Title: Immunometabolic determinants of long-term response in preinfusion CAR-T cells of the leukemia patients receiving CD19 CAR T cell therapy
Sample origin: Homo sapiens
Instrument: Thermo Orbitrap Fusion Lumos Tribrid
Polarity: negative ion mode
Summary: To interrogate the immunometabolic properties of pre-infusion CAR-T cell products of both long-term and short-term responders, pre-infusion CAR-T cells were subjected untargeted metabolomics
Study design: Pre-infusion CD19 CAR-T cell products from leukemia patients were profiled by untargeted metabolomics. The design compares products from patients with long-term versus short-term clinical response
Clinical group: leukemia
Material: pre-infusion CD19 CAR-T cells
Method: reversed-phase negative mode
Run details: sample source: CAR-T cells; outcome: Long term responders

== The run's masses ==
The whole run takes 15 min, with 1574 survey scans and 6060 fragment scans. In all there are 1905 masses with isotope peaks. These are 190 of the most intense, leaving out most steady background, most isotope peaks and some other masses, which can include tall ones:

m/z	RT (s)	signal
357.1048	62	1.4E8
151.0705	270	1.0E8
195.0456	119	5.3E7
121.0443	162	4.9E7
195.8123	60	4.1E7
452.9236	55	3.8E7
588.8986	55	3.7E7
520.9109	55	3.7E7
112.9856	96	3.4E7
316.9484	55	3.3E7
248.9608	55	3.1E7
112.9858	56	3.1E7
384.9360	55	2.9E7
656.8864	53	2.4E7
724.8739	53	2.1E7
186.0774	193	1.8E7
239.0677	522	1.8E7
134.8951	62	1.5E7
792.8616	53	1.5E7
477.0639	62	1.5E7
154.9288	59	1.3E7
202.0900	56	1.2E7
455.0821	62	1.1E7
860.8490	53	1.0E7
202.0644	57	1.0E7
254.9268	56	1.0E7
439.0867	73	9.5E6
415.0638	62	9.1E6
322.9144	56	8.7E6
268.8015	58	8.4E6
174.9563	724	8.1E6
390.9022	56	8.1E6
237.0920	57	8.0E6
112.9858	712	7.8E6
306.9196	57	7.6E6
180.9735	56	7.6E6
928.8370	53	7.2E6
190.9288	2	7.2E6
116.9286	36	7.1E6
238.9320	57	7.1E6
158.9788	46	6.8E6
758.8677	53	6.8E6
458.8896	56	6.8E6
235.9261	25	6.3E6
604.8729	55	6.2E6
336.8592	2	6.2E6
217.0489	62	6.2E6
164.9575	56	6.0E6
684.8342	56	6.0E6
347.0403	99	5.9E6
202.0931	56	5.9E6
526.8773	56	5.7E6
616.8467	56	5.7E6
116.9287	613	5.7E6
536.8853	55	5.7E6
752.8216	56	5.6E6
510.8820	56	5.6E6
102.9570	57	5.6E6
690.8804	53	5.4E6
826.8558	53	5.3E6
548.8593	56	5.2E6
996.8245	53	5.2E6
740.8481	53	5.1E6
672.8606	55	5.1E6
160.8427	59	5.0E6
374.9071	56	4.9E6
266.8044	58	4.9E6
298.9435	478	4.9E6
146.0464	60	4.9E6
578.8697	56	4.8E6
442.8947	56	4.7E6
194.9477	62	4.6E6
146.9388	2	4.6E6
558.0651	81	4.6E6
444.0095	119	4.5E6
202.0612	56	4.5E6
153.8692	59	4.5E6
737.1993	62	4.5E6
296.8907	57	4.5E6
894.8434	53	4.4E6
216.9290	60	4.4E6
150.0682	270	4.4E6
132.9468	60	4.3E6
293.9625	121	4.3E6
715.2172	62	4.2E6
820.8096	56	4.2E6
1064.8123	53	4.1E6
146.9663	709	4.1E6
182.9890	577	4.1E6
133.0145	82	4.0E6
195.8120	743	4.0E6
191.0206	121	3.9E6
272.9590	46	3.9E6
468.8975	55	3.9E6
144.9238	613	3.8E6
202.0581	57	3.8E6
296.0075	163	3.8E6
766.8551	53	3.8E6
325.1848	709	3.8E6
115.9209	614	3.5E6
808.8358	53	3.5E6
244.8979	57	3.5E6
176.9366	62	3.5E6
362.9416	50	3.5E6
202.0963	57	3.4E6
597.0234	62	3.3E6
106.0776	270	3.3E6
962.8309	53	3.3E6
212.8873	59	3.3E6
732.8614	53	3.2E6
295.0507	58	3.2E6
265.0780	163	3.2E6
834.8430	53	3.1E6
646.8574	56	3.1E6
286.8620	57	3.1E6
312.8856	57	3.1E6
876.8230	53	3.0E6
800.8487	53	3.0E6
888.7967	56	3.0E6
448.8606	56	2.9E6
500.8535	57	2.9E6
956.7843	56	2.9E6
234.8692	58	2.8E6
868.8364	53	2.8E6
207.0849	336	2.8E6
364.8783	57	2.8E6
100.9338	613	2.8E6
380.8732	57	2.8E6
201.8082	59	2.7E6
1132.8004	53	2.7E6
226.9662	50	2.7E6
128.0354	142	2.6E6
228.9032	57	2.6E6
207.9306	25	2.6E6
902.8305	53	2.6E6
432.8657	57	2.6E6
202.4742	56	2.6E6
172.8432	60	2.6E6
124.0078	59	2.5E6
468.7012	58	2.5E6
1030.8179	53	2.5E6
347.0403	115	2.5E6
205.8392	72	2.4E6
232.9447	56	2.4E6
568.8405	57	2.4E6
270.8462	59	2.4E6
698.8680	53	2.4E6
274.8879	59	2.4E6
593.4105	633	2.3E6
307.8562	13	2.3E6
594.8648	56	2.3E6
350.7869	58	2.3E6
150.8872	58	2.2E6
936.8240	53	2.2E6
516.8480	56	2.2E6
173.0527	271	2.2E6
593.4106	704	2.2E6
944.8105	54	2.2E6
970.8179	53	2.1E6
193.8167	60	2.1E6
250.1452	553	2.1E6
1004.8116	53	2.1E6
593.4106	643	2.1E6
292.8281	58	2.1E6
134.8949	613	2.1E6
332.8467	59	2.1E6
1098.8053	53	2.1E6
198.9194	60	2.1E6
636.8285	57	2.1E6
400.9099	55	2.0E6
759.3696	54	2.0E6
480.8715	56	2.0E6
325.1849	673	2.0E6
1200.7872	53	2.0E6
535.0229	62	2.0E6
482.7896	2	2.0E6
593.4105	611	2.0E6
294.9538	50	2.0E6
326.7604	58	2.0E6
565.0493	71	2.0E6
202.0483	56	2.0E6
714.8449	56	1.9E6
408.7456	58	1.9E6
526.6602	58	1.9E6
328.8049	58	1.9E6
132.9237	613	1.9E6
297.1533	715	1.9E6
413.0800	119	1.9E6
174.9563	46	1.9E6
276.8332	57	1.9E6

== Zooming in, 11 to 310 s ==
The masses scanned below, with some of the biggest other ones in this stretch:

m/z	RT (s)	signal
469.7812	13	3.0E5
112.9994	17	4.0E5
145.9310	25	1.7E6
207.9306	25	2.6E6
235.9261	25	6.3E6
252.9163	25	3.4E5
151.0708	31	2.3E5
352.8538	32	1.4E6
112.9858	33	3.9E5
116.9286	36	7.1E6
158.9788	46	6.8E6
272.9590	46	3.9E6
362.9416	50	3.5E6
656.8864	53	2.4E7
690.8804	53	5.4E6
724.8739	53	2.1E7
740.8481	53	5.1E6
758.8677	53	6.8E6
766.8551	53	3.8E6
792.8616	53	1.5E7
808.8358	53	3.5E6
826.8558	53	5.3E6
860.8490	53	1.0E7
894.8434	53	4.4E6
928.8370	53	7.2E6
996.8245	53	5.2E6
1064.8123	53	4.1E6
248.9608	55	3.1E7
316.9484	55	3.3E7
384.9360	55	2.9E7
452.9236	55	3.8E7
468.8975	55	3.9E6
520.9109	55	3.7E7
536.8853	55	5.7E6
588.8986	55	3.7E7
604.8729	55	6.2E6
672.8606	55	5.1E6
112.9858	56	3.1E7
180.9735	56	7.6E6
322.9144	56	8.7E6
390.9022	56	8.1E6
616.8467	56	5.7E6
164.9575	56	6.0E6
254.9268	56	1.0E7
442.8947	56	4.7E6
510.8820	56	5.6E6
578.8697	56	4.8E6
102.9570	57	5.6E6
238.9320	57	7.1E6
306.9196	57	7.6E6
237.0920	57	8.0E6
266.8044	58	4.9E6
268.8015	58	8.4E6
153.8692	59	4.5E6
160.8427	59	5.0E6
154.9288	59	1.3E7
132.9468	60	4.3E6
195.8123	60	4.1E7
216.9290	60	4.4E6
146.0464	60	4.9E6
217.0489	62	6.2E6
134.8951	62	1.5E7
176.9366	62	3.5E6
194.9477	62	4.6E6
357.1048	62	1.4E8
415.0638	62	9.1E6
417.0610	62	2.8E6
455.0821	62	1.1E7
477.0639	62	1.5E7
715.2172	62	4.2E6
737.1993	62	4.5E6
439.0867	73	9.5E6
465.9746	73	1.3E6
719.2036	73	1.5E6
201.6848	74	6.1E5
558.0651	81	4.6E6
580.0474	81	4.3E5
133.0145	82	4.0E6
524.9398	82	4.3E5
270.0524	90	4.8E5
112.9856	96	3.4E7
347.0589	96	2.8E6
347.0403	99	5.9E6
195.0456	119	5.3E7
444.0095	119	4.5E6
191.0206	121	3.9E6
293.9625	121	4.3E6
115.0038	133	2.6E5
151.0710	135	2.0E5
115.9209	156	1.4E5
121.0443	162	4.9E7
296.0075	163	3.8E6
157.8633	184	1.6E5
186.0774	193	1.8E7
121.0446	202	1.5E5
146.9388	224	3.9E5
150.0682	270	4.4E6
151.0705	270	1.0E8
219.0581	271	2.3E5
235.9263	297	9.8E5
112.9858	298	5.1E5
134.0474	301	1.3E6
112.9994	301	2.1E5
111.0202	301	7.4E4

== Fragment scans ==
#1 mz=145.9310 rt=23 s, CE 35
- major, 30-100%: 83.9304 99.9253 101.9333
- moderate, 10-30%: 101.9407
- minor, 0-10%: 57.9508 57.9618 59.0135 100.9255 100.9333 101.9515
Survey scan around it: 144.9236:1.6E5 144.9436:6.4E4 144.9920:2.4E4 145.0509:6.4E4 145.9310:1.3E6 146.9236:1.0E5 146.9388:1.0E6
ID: Likely inorganic or metal-containing ion. Confidence 0.80.

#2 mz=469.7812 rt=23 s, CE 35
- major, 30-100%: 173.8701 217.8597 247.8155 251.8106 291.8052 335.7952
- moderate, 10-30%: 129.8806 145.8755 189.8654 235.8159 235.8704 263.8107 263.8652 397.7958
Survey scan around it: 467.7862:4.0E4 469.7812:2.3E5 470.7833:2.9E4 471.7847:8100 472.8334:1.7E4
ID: Likely inorganic or metal-containing ion. Confidence 0.80.

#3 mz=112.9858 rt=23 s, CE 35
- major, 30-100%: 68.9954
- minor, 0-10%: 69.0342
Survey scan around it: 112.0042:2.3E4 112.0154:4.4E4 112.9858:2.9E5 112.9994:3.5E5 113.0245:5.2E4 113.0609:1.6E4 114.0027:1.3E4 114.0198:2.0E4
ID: Precursor loses CO2 to 68.9954. [M-H]- of C2HF3O2; a weak lead is Trifluoroacetic acid, O=C(O)C(F)(F)F or something close to it. Confidence 0.52. Class: Carboxylic acids and derivatives. The spectrum may be mixed.
Chance of each structure for C2HF3O2 [M-H]-: 49% Trifluoroacetic acid, O=C(O)C(F)(F)F; 51% something else

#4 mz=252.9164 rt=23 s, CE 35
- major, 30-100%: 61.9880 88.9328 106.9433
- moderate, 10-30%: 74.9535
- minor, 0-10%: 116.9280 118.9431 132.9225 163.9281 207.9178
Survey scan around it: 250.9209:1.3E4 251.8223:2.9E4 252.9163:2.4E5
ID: Likely inorganic or metal-containing ion. Confidence 0.80.

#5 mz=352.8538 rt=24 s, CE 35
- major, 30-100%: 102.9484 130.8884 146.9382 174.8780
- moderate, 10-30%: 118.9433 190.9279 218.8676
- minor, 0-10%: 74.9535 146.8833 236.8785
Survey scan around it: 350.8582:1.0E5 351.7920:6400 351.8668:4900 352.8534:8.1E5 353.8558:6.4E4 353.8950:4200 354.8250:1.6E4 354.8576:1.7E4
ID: Likely inorganic or metal-containing ion. Confidence 0.80.

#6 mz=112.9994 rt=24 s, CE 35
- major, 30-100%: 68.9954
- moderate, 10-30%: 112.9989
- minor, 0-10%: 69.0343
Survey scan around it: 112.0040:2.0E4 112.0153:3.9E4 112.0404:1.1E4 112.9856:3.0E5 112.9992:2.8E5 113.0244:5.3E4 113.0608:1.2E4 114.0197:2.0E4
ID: The ion is C3HN2O3-. Some main peaks are unassigned, so the spectrum may be mixed. The spectrum may be mixed.

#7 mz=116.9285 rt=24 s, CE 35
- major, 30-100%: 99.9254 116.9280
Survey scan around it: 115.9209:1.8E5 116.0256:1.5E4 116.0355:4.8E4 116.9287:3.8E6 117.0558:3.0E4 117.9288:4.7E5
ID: Likely inorganic or metal-containing ion. This scan alone may not settle the call. Confidence 0.78.

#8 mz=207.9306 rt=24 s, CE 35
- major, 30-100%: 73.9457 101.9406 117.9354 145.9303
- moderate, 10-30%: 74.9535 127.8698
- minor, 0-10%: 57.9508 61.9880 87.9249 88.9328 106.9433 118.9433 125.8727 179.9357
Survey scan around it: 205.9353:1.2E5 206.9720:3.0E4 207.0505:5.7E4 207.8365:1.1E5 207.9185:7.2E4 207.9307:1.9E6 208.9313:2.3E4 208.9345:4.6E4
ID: Likely inorganic or metal-containing ion. Confidence 0.80.

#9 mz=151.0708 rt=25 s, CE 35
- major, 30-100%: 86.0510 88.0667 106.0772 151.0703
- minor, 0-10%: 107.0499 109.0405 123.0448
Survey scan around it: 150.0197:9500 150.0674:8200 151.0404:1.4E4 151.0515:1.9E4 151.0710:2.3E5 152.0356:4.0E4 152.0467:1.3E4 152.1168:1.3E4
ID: Not annotated.

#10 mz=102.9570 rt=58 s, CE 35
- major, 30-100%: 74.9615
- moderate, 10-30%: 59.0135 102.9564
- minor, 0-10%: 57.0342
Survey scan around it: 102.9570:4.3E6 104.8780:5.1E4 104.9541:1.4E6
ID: Precursor loses CO to 74.9615.

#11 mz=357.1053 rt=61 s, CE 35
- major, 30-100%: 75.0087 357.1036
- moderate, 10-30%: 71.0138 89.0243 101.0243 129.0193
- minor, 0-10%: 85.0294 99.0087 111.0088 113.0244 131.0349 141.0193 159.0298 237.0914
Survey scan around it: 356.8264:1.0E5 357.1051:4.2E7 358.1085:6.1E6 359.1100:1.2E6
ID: Fragment formulas: 129.0193 C5H5O4-, 75.0087 C2H3O3-. [M-H]-, C12H22O12, O=C(O)C(O)C(O)C(OC1OC(CO)C(O)C(O)C1O)C(O)CO, Lactobionic acid [level 2] Regioisomers cannot be ruled out by MS2. Belongs to Lipids and lipid-like molecules > Fatty Acyls.

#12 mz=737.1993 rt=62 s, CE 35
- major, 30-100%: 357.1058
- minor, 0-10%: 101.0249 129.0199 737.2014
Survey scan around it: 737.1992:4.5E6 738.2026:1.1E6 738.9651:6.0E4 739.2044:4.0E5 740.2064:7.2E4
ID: Comes out with scan 11, and together they fit one molecule, C12H22O12, as [M-H]- there and [2M+Na-2H]- here. That would make the ion C24H42NaO24-.

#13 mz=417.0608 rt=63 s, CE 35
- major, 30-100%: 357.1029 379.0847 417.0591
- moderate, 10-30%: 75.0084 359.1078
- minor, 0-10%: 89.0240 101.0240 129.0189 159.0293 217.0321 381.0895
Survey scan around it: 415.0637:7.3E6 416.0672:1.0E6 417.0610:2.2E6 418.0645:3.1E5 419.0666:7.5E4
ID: Not annotated.

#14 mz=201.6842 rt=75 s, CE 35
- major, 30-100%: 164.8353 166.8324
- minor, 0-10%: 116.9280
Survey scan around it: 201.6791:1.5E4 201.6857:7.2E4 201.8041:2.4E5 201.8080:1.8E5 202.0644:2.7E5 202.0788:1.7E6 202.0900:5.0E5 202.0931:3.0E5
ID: Likely inorganic or metal-containing ion. Confidence 0.65. The spectrum may be mixed.

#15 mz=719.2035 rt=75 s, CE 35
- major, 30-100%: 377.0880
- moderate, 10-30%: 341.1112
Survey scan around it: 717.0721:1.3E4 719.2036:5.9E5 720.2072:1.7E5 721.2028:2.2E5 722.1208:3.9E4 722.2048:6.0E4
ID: Tentative formulas, best first: C24H40N4O19P- 0.20.

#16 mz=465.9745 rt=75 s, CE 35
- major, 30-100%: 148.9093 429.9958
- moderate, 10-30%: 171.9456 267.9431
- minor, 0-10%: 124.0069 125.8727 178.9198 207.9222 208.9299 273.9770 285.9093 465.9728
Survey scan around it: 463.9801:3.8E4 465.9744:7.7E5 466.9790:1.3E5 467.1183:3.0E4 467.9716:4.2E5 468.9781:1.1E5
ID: Likely inorganic or metal-containing ion. Confidence 0.80.

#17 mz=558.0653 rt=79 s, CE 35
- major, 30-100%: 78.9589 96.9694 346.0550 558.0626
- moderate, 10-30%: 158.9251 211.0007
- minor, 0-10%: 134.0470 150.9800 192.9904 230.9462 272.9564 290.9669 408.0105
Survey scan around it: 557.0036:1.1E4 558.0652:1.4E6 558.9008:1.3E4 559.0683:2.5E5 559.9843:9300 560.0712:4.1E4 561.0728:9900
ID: Adenosine 5'-diphosphoribose, Nc1ncnc2c1ncn2C1OC(COP(=O)(O)OP(=O)(O)OCC(O)C(O)C(O)C=O)C(O)C1O or a close isomer (C15H23N5O14P2, [M-H]-). Confidence 0.96. Class: Purine nucleotides.

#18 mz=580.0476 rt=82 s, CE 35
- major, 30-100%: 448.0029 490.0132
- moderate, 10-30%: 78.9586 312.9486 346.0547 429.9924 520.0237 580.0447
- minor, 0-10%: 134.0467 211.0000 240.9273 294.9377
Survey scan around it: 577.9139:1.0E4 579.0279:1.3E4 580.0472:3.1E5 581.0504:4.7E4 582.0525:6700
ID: Comes out with scan 17, and the two masses fit one molecule, C15H23N5O14P2, as [M-H]- there and [M+Na-2H]- here. Precursor loses C2H4O2 to 520.0237, C5H8O4 to 448.0029. [M+Na-2H]- of C15H23N5O14P2; a weak lead is Adenosine 5'-diphosphoribose, Nc1ncnc2c1ncn2C1OC(COP(=O)(O)OP(=O)(O)OCC2OC(O)C(O)C2O)C(O)C1O or something close to it. Confidence 0.51. Class: Purine nucleotides. This ion alone may not settle the call.

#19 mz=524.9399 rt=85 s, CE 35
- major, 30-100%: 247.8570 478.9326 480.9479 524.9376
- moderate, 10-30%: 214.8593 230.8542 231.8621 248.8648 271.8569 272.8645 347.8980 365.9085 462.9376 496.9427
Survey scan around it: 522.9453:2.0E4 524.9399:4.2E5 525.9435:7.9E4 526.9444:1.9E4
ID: Precursor loses CO to 496.9427, CO2 to 480.9479, CH2O2 to 478.9326.

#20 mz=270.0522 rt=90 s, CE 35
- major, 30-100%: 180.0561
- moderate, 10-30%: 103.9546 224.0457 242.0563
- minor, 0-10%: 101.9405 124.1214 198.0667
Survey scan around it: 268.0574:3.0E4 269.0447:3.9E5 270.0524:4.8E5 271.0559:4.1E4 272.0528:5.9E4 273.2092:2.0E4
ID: Precursor loses CO to 242.0563, CH2O2 to 224.0457. Fragments: 242.0563 C12H8N3O3-, 180.0561 C11H6N3-. Tentative composition C13H8N3O4-. Confidence 0.62.

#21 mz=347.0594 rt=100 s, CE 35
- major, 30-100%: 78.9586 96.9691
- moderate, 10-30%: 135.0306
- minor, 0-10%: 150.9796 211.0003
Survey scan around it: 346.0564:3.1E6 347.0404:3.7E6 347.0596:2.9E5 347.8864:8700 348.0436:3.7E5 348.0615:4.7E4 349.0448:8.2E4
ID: [M-H]- of C10H14N5O7P, probably adenosine 5'-monophosphate, Nc1ncnc2c1ncn2C1OC(COP(=O)(O)O)C(O)C1O. Confidence 0.80. Class: Purine nucleotides. The selected precursor is its M+1 isotope peak. The spectrum may be mixed.

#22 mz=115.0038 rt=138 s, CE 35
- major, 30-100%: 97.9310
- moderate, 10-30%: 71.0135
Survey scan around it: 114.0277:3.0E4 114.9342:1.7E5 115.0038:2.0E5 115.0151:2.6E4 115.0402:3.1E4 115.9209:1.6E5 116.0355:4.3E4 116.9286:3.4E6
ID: [M-H]- of C4H4O4, probably Fumaric acid, O=C(O)C=CC(=O)O. The spectrum may be mixed.

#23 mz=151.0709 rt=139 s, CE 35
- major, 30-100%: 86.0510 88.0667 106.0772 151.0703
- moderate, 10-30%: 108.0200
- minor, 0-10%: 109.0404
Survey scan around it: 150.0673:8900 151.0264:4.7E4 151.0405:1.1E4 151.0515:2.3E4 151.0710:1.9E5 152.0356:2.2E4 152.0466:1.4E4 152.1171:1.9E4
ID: No confident match or formula.

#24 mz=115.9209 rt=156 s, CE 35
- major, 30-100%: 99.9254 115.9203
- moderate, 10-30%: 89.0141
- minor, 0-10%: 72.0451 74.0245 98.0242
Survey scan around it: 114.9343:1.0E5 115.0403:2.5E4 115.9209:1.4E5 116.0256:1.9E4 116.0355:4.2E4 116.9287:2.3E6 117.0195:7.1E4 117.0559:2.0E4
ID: No annotation.

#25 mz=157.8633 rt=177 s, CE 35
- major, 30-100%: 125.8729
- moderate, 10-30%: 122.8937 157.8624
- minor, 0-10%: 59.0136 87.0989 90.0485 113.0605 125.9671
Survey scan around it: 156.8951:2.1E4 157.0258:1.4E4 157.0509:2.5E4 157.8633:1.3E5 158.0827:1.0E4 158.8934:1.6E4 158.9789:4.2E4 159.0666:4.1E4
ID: Unassigned.

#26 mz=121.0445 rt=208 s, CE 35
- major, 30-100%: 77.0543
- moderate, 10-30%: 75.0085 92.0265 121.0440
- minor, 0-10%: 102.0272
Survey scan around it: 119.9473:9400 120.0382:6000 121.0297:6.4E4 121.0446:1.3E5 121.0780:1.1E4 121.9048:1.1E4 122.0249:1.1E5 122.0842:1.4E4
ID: Precursor loses CO2 to 77.0543.

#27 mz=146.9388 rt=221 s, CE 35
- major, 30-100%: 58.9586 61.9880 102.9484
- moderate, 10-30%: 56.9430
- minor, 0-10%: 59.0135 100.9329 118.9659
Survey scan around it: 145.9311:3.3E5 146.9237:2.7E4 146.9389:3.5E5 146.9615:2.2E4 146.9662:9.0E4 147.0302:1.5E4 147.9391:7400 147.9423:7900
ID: Likely inorganic or metal-containing ion. Confidence 0.80.

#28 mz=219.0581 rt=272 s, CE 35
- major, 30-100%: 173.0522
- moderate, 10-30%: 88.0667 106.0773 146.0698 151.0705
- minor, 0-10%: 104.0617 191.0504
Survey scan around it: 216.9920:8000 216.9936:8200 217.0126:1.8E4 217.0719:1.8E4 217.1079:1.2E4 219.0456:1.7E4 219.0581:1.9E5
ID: Precursor loses CH2O2 to 173.0522. Tentative formulas, best first: C12H12O2P- 0.18.

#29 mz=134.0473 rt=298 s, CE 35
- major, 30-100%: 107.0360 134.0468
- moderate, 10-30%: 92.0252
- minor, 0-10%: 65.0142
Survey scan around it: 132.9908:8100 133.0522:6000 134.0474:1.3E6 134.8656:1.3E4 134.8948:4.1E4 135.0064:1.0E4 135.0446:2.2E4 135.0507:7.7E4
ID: Neutral losses: CHN (hydrogen cyanide) to 107.0360. [M-H]-, C5H5N5, Nc1ncnc2[nH]cnc12, Adenine [level 2]. Class: Organoheterocyclic compounds > Imidazopyrimidines.

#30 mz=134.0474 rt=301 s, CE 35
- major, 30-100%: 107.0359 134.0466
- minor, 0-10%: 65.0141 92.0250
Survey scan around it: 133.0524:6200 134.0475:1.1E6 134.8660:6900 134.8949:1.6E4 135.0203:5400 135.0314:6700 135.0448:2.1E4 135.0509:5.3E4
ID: Assigned ions: 107.0359 C4H3N4-, 92.0250 C4H2N3-, 65.0141 C3HN2-. Adenine, Nc1nc[nH]c2ncnc1-2; C5H5N5, [M-H]-. No standard was run. Confidence 0.95.
Chance of each structure for C5H5N5 [M-H]-: 95% Adenine, Nc1nc[nH]c2ncnc1-2; 5% something else

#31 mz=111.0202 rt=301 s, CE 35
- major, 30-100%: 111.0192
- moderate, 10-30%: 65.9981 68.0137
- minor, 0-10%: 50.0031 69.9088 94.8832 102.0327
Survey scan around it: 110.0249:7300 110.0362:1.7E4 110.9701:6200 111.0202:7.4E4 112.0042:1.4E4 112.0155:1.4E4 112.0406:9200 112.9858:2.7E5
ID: Likely formula C4H4N2O2 ([M-H]-, ion C4H3N2O2-). Confidence 0.97.
Chance of each structure for C4H4N2O2 [M-H]-: 18% Cellocidin, NC(=O)C#CC(N)=O; 7% 4-hydroxy-1H-pyrimidin-6-one, O=c1cc(O)nc[nH]1; 7% Uracil, O=c1cc[nH]c(=O)[nH]1; 68% something else

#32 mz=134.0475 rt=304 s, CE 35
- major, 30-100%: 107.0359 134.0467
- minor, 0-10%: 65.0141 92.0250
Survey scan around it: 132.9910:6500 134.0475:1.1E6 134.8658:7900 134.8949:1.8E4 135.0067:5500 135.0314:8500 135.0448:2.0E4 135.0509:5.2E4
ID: Fragment formulas: 107.0359 C4H3N4-, 92.0250 C4H2N3-, 65.0141 C3HN2-. Adenine, Nc1nc[nH]c2ncnc1-2; C5H5N5, [M-H]-. No standard was run. Confidence 0.95.
Chance of each structure for C5H5N5 [M-H]-: 95% Adenine, Nc1nc[nH]c2ncnc1-2; 5% something else

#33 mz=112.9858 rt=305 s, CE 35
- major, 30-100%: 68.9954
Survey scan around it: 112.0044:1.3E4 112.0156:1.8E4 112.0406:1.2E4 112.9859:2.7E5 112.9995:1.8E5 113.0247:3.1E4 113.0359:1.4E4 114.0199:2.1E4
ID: Likely formula C2HF3O2 ([M-H]-, ion C2F3O2-). Confidence 0.99. Class: Carboxylic acids and derivatives.
Chance of each structure for C2HF3O2 [M-H]-: 50% Trifluoroacetic acid, O=C(O)C(F)(F)F; 50% something else

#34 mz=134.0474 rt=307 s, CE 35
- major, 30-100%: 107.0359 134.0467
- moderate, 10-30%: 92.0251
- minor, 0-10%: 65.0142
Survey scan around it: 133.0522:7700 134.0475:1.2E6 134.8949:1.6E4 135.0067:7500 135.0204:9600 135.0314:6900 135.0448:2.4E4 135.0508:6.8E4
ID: Peaks explained: 107.0359 C4H3N4-, 92.0251 C4H2N3-, 65.0142 C3HN2-. Adenine, Nc1nc[nH]c2ncnc1-2; C5H5N5, [M-H]-. No standard was run. Confidence 0.95.
Chance of each structure for C5H5N5 [M-H]-: 95% Adenine, Nc1nc[nH]c2ncnc1-2; 5% something else

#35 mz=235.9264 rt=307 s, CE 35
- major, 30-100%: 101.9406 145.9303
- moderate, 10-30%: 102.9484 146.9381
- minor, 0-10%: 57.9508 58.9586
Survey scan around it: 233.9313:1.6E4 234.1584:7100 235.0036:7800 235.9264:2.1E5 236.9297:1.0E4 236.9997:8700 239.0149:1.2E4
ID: Likely inorganic or metal-containing ion. Confidence 0.80.

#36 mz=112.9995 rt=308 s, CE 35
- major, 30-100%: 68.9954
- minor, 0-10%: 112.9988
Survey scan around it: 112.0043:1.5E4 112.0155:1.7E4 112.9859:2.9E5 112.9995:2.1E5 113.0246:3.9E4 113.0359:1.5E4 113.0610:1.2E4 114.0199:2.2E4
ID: The ion is C3HN2O3-. Some main peaks are unassigned, so the spectrum may be mixed. The spectrum may be mixed.

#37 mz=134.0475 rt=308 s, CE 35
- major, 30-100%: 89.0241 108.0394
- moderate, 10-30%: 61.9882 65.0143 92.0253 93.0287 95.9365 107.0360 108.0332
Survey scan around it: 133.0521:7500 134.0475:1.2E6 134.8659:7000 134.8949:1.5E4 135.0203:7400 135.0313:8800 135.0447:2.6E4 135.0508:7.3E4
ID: Precursor loses HCN to 107.0360. Fragments: 107.0360 C4H3N4-, 92.0253 C4H2N3-, 65.0143 C3HN2-. The ion is C5H4N5-. Some main peaks are unassigned, so the spectrum may be mixed.

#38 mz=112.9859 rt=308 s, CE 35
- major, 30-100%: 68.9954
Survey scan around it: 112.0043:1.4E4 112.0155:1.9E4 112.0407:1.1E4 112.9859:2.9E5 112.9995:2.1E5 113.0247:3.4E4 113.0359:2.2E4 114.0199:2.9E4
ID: Precursor loses CO2 to 68.9954. Tentatively Trifluoroacetic acid, O=C(O)C(F)(F)F (C2HF3O2, [M-H]-). Confidence 0.52. Class: Carboxylic acids and derivatives. This scan alone may not settle the call.
Chance of each structure for C2HF3O2 [M-H]-: 52% Trifluoroacetic acid, O=C(O)C(F)(F)F; 10% 2,2-difluoro-2-hydroxyacetyl fluoride, O=C(F)C(O)(F)F; 5% difluoromethyl carbonofluoridate, O=C(F)OC(F)F; 33% something else

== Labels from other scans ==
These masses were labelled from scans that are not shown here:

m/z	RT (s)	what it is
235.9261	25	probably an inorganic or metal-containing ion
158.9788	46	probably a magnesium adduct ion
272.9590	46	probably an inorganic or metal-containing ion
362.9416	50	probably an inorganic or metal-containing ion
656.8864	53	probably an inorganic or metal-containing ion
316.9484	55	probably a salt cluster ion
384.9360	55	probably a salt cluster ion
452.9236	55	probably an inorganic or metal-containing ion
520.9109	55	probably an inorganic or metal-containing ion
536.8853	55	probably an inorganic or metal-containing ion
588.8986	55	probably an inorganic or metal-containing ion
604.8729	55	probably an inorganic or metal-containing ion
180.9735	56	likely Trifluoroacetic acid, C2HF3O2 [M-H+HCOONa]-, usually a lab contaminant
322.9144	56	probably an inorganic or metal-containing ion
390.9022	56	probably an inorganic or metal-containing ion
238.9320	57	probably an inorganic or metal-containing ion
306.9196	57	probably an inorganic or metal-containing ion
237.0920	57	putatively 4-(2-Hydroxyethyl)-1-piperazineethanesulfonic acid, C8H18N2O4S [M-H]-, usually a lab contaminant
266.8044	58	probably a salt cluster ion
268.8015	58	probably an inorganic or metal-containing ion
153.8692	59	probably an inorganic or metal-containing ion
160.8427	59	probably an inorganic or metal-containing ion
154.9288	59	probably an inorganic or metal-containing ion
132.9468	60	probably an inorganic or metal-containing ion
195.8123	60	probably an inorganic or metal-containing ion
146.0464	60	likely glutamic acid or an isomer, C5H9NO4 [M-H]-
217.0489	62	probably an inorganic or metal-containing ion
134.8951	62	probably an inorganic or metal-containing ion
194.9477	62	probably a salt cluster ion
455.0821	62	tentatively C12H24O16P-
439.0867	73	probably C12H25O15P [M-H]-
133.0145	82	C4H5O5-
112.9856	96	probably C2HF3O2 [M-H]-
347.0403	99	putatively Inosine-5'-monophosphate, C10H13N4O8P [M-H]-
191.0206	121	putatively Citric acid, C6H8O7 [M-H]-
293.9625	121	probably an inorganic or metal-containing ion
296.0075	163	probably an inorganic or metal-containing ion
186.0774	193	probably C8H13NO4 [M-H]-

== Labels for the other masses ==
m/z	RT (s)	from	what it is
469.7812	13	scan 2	probably an inorganic or metal-containing ion
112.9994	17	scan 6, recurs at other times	probably C3HN2O3- (the spectrum may be mixed) (perhaps background, or a peak's tail)
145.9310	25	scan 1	probably an inorganic or metal-containing ion
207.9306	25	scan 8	probably an inorganic or metal-containing ion
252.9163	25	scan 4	probably an inorganic or metal-containing ion
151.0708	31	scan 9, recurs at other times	no label (perhaps background, or a peak's tail)
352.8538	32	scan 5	probably an inorganic or metal-containing ion
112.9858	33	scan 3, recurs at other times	tentatively Trifluoroacetic acid or an isomer, C2HF3O2 [M-H]- (the spectrum may be mixed), usually a lab contaminant (perhaps background, or a peak's tail)
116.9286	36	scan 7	probably an inorganic or metal-containing ion
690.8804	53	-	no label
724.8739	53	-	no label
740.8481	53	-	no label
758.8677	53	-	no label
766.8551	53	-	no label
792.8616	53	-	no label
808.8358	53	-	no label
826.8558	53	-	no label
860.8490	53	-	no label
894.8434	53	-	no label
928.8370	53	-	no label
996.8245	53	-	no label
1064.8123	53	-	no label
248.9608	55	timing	probably [2M+Na-2H]- of the molecule that gives 180.9735 (likely Trifluoroacetic acid), usually a lab contaminant
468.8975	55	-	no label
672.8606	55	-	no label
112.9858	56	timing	probably [M-H]- of the molecule that gives 180.9735 (likely Trifluoroacetic acid), usually a lab contaminant
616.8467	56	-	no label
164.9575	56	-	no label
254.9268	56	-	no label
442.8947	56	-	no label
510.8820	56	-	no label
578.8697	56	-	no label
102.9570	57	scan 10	no label
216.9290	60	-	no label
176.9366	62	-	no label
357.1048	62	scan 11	putatively Lactobionic acid or an isomer, C12H22O12 [M-H]-
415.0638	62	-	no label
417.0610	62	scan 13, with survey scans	probably an isotope peak of 415.0638
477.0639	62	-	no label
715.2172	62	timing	probably [2M-H]- of the molecule that gives 357.1048 (putatively Lactobionic acid or an isomer)
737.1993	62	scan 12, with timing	probably [2M+Na-2H]- of the molecule that gives 357.1048 (putatively Lactobionic acid or an isomer)
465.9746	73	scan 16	probably an inorganic or metal-containing ion
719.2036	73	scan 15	no label
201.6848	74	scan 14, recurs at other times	probably an inorganic or metal-containing ion (perhaps background, or a peak's tail)
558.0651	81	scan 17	Adenosine 5'-diphosphoribose or an isomer, C15H23N5O14P2 [M-H]-
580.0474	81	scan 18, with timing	probably [M+Na-2H]- of the molecule that gives 558.0651 (Adenosine 5'-diphosphoribose or an isomer)
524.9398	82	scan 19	no label
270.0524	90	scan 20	tentatively C13H8N3O4-
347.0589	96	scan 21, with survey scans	probably an isotope peak of 346.0560
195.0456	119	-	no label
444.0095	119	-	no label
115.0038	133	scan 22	likely Fumaric acid, C4H4O4 [M-H]- (the spectrum may be mixed)
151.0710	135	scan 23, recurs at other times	no label (perhaps background, or a peak's tail)
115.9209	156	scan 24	no label
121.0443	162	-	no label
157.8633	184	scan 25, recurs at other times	no label (perhaps background, or a peak's tail)
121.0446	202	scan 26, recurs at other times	no label (perhaps background, or a peak's tail)
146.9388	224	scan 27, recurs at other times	probably an inorganic or metal-containing ion (perhaps background, or a peak's tail)
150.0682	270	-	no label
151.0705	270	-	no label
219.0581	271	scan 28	no label
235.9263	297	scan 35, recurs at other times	probably an inorganic or metal-containing ion (perhaps background, or a peak's tail)
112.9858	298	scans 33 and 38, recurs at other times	tentatively Trifluoroacetic acid, C2HF3O2 [M-H]-, usually a lab contaminant (perhaps background, or a peak's tail)
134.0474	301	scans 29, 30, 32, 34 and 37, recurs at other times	putatively Adenine, C5H5N5 [M-H]- (perhaps background, or a peak's tail)
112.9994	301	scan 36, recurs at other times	probably C3HN2O3- (the spectrum may be mixed) (perhaps background, or a peak's tail)
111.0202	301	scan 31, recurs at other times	probably C4H4N2O2 [M-H]- (perhaps background, or a peak's tail)

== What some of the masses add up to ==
- At 56 s, 3 masses probably come from one molecule, likely Trifluoroacetic acid (C2HF3O2), usually a lab contaminant: 180.9735 [M-H+HCOONa]-, 112.9858 [M-H]- and 248.9608 [2M+Na-2H]-.
- At 62 s, 3 masses probably come from one molecule, putatively Lactobionic acid or an isomer (C12H22O12): 357.1048 [M-H]-, 715.2172 [2M-H]- and 737.1993 [2M+Na-2H]-.
- At 81 s, 2 masses probably come from one molecule, Adenosine 5'-diphosphoribose or an isomer (C15H23N5O14P2): 558.0651 [M-H]- and 580.0474 [M+Na-2H]-.